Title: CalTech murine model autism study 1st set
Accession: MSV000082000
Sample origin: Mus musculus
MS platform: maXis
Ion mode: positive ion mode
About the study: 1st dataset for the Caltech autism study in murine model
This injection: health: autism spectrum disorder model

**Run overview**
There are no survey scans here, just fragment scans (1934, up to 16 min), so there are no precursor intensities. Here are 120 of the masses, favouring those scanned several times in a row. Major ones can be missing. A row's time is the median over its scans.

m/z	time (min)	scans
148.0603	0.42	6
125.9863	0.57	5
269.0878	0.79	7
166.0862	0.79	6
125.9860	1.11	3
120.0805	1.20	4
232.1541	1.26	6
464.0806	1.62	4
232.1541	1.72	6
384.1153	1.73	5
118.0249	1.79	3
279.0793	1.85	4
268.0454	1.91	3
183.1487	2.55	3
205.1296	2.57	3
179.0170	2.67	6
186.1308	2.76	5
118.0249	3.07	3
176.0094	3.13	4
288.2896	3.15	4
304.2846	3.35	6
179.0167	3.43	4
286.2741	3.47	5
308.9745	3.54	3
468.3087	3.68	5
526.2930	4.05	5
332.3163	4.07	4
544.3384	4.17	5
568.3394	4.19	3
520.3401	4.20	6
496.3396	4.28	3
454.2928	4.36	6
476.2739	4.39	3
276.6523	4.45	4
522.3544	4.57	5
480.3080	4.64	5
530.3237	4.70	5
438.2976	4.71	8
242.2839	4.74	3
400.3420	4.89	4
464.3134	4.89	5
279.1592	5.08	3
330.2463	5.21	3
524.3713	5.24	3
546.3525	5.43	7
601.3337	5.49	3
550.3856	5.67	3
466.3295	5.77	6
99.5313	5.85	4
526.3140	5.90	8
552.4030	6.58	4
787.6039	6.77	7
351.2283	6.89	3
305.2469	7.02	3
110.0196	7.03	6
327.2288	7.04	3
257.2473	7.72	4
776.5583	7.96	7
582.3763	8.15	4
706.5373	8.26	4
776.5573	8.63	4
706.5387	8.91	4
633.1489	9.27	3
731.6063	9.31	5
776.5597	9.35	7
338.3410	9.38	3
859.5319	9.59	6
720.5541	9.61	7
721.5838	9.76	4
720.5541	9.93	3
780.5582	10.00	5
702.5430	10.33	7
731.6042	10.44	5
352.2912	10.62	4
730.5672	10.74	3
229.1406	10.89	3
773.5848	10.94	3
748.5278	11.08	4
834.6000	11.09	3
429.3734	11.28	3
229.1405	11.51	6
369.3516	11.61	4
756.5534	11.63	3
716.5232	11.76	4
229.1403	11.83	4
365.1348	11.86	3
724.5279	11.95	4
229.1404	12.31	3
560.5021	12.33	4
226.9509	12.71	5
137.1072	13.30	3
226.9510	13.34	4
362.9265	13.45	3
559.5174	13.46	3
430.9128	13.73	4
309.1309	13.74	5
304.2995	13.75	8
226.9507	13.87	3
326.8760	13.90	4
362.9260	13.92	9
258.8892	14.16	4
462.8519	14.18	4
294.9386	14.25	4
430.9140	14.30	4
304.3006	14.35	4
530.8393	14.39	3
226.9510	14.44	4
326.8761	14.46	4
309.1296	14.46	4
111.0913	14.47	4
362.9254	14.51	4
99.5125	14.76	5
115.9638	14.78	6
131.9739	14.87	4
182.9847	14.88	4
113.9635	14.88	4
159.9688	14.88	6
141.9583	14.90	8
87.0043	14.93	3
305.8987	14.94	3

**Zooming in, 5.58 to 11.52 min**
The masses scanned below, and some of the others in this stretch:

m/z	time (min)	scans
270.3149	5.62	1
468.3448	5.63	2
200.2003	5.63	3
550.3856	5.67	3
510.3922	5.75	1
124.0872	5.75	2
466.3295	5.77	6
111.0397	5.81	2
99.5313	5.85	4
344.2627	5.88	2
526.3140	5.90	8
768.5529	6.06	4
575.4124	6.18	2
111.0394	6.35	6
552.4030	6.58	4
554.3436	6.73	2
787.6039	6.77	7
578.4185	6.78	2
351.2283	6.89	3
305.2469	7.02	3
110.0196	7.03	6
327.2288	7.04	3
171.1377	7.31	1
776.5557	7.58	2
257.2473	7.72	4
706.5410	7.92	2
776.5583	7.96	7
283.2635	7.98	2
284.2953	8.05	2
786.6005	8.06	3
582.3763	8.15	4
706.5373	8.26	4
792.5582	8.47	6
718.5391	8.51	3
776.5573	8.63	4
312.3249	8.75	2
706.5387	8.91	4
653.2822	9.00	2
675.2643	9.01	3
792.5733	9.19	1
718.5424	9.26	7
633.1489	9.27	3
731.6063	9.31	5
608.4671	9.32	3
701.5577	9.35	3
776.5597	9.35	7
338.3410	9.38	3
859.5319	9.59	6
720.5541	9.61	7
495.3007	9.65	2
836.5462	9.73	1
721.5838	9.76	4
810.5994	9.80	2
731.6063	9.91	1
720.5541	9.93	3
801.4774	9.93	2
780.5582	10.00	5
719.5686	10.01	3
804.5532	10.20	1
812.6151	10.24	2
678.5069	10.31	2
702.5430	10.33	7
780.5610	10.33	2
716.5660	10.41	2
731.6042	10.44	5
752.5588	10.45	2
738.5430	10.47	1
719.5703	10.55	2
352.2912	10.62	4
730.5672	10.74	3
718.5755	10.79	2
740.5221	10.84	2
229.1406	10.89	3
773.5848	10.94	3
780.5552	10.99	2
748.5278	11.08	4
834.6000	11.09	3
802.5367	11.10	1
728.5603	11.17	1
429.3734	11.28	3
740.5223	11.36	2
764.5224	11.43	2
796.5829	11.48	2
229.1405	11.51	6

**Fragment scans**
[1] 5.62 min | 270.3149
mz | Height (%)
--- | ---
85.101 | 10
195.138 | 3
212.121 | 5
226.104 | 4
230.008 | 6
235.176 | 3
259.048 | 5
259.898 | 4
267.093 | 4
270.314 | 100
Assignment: Ion formula C18H40N+; adduct and structure open.

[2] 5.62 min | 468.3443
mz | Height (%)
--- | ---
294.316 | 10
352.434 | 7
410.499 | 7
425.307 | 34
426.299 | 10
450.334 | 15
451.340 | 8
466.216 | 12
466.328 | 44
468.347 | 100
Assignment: Ion formula C23H51NO6P+; adduct and structure open. A better scan would help confirm this.

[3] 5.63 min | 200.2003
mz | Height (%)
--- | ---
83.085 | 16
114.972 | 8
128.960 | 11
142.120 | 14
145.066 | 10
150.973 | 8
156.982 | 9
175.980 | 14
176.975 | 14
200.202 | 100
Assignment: Best ion formula, uncertain: C12H26NO+.

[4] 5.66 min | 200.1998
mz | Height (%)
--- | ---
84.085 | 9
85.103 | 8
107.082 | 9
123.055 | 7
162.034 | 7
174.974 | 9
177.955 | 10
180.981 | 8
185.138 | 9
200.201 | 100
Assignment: Best ion formula, uncertain: C12H26NO+. A better scan would help confirm this.

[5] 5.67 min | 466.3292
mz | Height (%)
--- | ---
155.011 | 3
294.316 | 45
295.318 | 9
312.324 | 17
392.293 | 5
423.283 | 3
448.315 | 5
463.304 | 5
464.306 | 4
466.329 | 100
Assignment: Tentatively the lipid LPE O-18:1 (C23H48NO6P, [M+H]+). A better scan would help confirm this.
Assigned peaks:
- 155.011: C3H8O5P+
- 294.316: C20H40N+
- 392.293: C20H43NO4P+
- 448.315: C23H47NO5P+
- 466.329: C23H49NO6P+ precursor

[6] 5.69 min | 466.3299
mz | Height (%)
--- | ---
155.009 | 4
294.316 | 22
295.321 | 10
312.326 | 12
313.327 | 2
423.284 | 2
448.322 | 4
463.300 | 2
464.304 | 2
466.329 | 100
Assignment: Tentatively the lipid LPE O-18:1 (C23H48NO6P, [M+H]+). A better scan would help confirm this.
Assigned peaks:
- 294.316: C20H40N+
- 312.326: C20H42NO+
- 423.284: C21H44O6P+
- 466.329: C23H49NO6P+ precursor

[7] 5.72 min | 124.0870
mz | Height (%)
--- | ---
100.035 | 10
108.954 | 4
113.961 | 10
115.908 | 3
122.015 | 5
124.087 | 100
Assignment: Best ion formula, uncertain: C6H10N3+.

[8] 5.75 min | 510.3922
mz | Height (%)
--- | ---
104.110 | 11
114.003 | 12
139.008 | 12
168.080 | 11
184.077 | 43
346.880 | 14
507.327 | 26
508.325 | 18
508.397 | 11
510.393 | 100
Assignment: Best ion formula, uncertain: C26H57NO6P+. Some main peaks are unassigned, so the spectrum may be mixed.

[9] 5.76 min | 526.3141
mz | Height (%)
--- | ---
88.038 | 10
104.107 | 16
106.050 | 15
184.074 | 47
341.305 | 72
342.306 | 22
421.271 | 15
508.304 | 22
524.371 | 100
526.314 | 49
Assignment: Ion formula C24H49NO9P+; adduct and structure open.
Assigned peaks:
- 104.107: C5H14NO+
- 106.050: C3H8NO3+
- 184.074: C5H15NO4P+
- 341.305: C21H41O3+
- 421.271: C21H42O6P+
- 508.304: C24H47NO8P+
- 526.314: C24H49NO9P+ precursor

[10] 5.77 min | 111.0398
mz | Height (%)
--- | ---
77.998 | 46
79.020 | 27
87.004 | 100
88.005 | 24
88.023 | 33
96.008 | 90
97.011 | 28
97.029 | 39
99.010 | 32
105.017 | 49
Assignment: No annotation.

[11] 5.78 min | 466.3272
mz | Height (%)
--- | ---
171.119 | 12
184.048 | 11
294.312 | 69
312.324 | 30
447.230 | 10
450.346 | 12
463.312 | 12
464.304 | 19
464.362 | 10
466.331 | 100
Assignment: Ion formula C23H49NO6P+; adduct and structure open. A better scan would help confirm this.

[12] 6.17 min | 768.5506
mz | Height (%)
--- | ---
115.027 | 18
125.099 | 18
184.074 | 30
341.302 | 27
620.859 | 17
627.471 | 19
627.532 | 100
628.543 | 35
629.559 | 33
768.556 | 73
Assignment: Best ion formula, uncertain: C43H79NO8P+.

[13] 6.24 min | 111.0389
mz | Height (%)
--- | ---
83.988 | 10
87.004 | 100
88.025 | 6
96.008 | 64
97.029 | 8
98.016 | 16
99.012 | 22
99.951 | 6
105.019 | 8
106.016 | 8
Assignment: Unknown.

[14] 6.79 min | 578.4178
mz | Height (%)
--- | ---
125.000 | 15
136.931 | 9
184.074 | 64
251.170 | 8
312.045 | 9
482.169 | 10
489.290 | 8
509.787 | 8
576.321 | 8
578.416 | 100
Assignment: [M+H]+ of LPC 22:1, C30H60NO7P (rule-based lipid annotation).
Assigned peaks:
- 125.000: C2H6O4P+
- 184.074: C5H15NO4P+
- 578.416: C30H61NO7P+ precursor

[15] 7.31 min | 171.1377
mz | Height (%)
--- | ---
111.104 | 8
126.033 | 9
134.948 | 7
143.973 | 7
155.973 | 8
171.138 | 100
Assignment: Ion C10H19O2+, likely [M+H]+ of C10H18O2; structure open.

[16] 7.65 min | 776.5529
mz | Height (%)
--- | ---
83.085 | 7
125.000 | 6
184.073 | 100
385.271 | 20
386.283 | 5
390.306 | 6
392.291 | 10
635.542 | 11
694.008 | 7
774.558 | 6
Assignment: Best ion formula, uncertain: C45H79NO7P+. A better scan would help confirm this.
Assigned peaks:
- 83.085: C6H11+
- 125.000: C2H6O4P+
- 184.073: C5H15NO4P+
- 386.283: C28H36N+
- 392.291: C20H43NO4P+
- 635.542: C39H74NO3P+•

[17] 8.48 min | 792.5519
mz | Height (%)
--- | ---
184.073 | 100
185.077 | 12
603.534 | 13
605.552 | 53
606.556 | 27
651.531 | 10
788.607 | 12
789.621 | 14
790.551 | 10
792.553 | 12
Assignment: Ion formula C45H79NO8P+; adduct and structure open. A better scan would help confirm this.
Assigned peaks:
- 184.073: C5H15NO4P+
- 603.534: C39H71O4+

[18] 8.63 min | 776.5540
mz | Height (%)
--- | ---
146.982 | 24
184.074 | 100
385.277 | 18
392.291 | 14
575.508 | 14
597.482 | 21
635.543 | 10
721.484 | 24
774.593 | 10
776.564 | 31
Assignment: Best ion formula, uncertain: C45H79NO7P+. A better scan would help confirm this.

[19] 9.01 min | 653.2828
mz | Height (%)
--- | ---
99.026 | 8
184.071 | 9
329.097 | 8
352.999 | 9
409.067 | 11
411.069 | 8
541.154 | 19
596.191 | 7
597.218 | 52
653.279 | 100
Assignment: Mass differences fit C4H8 to 597.218.

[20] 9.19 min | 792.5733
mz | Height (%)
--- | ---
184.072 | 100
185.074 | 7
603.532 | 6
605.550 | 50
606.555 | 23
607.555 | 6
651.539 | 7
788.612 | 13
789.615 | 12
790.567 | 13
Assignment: Best ion formula, uncertain: C42H83NO10P+. The call may need more than this one scan.
Assigned peaks:
- 184.072: C5H15NO4P+
- 603.532: C39H71O4+
- 605.550: C39H73O4+

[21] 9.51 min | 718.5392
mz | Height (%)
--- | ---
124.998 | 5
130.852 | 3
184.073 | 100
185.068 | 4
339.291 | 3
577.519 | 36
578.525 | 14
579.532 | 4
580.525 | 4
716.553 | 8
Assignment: Ion formula C39H77NO8P+; adduct and structure open.
Assigned peaks:
- 184.073: C5H15NO4P+
- 577.519: C37H69O4+
- 579.532: C37H71O4+

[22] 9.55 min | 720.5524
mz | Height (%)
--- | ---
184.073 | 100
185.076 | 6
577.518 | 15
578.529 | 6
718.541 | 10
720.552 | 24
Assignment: PC 31:0, C39H78NO8P, [M+H]+; phosphatidylcholine by its class-specific fragments. Only the total of carbons and double bonds is known.
Assigned peaks:
- 184.073: C5H15NO4P+
- 577.518: C37H69O4+
- 720.552: C39H79NO8P+ precursor

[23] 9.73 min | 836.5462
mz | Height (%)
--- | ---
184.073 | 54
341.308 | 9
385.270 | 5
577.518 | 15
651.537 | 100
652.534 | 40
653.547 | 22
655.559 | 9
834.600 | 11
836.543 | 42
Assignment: Ion formula C46H79NO10P+; adduct and structure open.

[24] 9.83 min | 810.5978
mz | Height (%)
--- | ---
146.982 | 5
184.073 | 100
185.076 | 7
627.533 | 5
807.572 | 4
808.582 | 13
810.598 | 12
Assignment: Ion C46H85NO8P+, likely [M+H]+ of C46H84NO8P; structure open.
Assigned peaks:
- 184.073: C5H15NO4P+
- 627.533: C41H71O4+
- 810.598: C46H85NO8P+ precursor

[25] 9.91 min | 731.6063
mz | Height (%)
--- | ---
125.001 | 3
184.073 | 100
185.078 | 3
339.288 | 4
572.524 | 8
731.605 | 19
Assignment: [M+H]+ of SM 36:1;O2, C41H83N2O6P (rule-based lipid annotation).
Assigned peaks:
- 184.073: C5H15NO4P+
- 339.288: C21H39O3+
- 731.605: C41H84N2O6P+ precursor

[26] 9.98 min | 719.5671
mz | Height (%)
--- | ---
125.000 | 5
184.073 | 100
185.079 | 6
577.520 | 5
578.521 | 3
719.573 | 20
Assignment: Ion C39H80N2O7P+, likely [M+H]+ of C39H79N2O7P; structure open.
Assigned peaks:
- 125.000: C2H6O4P+
- 184.073: C5H15NO4P+
- 719.573: C39H80N2O7P+ precursor

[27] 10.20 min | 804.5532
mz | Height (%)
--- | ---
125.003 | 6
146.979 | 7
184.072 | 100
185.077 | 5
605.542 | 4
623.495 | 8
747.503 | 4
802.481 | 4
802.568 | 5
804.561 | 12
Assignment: [M+H]+ of PC 38:7, C46H78NO8P.
Assigned peaks:
- 184.072: C5H15NO4P+
- 804.561: C46H79NO8P+ precursor

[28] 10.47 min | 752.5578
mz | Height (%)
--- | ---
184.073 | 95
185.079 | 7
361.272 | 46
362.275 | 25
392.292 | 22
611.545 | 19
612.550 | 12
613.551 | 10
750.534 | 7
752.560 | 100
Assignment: Ion formula C43H79NO7P+; adduct and structure open.
Assigned peaks:
- 184.073: C5H15NO4P+
- 361.272: C23H37O3+
- 613.551: C41H73O3+
- 752.560: C43H79NO7P+ precursor

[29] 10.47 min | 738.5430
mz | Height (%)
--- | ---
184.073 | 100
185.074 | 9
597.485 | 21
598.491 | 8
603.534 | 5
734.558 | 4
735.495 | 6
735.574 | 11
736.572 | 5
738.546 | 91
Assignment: Ion C42H77NO7P+, likely [M+H]+ of C42H76NO7P; structure open. A better scan would help confirm this.
Assigned peaks:
- 184.073: C5H15NO4P+
- 603.534: C39H71O4+
- 738.546: C42H77NO7P+ precursor

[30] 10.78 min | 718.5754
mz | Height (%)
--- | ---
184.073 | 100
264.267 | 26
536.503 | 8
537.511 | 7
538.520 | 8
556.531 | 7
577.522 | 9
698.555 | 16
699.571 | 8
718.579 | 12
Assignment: ether phosphatidylcholine; PC O-32:1; C40H80NO7P; [M+H]+.
Assigned peaks:
- 184.073: C5H15NO4P+
- 264.267: C18H34N+
- 536.503: C34H66NO3+
- 538.520: C34H68NO3+
- 556.531: C34H70NO4+
- 718.579: C40H81NO7P+ precursor

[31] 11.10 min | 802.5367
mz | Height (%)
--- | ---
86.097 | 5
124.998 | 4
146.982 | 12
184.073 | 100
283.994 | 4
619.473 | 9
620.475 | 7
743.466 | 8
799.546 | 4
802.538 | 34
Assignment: Ion formula C44H78NNaO8P+; adduct and structure open.
Assigned peaks:
- 86.097: C5H12N+
- 146.982: C2H5NaO4P+
- 619.473: C41H63O4+
- 620.475: C35H68NNaO4P+
- 802.538: C44H78NNaO8P+ precursor

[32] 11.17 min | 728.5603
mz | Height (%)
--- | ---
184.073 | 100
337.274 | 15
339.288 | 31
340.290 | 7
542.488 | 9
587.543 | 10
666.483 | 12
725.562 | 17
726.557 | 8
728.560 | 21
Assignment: Best ion formula, uncertain: C41H79NO7P+.
Assigned peaks:
- 184.073: C5H15NO4P+
- 337.274: C21H37O3+
- 339.288: C21H39O3+
- 666.483: C38H69NO6P+

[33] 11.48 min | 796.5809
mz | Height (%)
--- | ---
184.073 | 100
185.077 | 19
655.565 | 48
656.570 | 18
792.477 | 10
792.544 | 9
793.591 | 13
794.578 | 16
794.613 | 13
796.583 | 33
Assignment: Best ion formula, uncertain: C45H83NO8P+. Class: Glycerophospholipids.
Assigned peaks:
- 184.073: C5H15NO4P+
- 655.565: C43H75O4+
- 796.583: C45H83NO8P+ precursor

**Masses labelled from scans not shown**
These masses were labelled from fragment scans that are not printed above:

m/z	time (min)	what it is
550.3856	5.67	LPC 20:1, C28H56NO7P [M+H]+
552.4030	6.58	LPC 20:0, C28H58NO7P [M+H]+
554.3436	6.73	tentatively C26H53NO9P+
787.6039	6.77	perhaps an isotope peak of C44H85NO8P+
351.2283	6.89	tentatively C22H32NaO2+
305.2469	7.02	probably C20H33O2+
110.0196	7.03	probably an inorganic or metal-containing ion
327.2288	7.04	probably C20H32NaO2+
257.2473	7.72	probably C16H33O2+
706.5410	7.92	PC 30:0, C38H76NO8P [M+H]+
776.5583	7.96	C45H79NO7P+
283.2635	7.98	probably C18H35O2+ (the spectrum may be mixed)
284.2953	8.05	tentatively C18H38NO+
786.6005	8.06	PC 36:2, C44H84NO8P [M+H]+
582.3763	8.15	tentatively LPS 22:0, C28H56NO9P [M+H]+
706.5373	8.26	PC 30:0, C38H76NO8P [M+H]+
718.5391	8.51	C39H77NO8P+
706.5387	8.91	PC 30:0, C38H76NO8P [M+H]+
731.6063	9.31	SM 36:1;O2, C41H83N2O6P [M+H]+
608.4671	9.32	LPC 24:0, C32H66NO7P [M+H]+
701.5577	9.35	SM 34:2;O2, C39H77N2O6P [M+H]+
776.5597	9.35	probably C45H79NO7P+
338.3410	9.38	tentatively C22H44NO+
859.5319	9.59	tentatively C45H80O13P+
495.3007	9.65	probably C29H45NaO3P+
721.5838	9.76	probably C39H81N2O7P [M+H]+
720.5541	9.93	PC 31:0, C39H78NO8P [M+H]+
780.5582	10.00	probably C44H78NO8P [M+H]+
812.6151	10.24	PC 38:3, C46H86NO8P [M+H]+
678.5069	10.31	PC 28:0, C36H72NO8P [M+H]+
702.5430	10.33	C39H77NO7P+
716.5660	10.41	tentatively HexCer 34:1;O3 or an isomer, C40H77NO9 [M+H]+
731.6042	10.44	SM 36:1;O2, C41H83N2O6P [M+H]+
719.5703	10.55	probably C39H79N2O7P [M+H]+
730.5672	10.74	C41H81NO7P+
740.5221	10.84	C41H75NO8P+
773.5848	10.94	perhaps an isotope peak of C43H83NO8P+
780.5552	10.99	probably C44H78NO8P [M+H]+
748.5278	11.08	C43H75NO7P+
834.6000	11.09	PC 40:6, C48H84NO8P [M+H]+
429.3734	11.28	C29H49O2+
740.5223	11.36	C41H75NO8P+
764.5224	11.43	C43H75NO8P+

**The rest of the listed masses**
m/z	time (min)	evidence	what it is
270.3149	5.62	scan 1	probably C18H40N+
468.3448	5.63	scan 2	probably C23H51NO6P+
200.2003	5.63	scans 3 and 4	tentatively C12H26NO+
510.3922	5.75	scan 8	tentatively C26H57NO6P+ (the spectrum may be mixed)
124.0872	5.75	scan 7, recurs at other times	tentatively C6H10N3+ (perhaps background, or a peak's tail)
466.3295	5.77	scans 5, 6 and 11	tentatively LPE O-18:1, C23H48NO6P [M+H]+
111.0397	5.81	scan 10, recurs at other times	unknown (perhaps background, or a peak's tail)
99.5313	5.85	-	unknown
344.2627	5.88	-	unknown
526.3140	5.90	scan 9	C24H49NO9P+
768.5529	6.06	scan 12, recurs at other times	tentatively C43H79NO8P+ (perhaps background, or a peak's tail)
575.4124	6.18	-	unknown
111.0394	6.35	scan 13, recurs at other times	unknown (perhaps background, or a peak's tail)
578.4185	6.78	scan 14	LPC 22:1, C30H60NO7P [M+H]+
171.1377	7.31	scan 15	probably C10H18O2 [M+H]+
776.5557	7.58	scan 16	tentatively C45H79NO7P+
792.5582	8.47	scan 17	probably C45H79NO8P+
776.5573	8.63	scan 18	tentatively C45H79NO7P+
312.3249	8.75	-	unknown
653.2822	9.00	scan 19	unknown
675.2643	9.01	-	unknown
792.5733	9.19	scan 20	tentatively C42H83NO10P+
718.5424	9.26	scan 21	C39H77NO8P+
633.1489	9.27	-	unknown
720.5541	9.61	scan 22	PC 31:0, C39H78NO8P [M+H]+
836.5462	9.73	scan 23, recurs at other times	probably C46H79NO10P+ (perhaps background, or a peak's tail)
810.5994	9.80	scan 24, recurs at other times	probably C46H84NO8P [M+H]+ (perhaps background, or a peak's tail)
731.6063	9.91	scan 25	SM 36:1;O2, C41H83N2O6P [M+H]+
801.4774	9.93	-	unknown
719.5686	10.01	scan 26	probably C39H79N2O7P [M+H]+
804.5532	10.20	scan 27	PC 38:7, C46H78NO8P [M+H]+
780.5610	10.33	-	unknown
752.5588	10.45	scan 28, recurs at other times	C43H79NO7P+ (perhaps background, or a peak's tail)
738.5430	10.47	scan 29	probably C42H76NO7P [M+H]+
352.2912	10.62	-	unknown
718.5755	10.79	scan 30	PC O-32:1, C40H80NO7P [M+H]+
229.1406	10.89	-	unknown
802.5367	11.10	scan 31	C44H78NNaO8P+
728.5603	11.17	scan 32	tentatively C41H79NO7P+
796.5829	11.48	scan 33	tentatively C45H83NO8P+
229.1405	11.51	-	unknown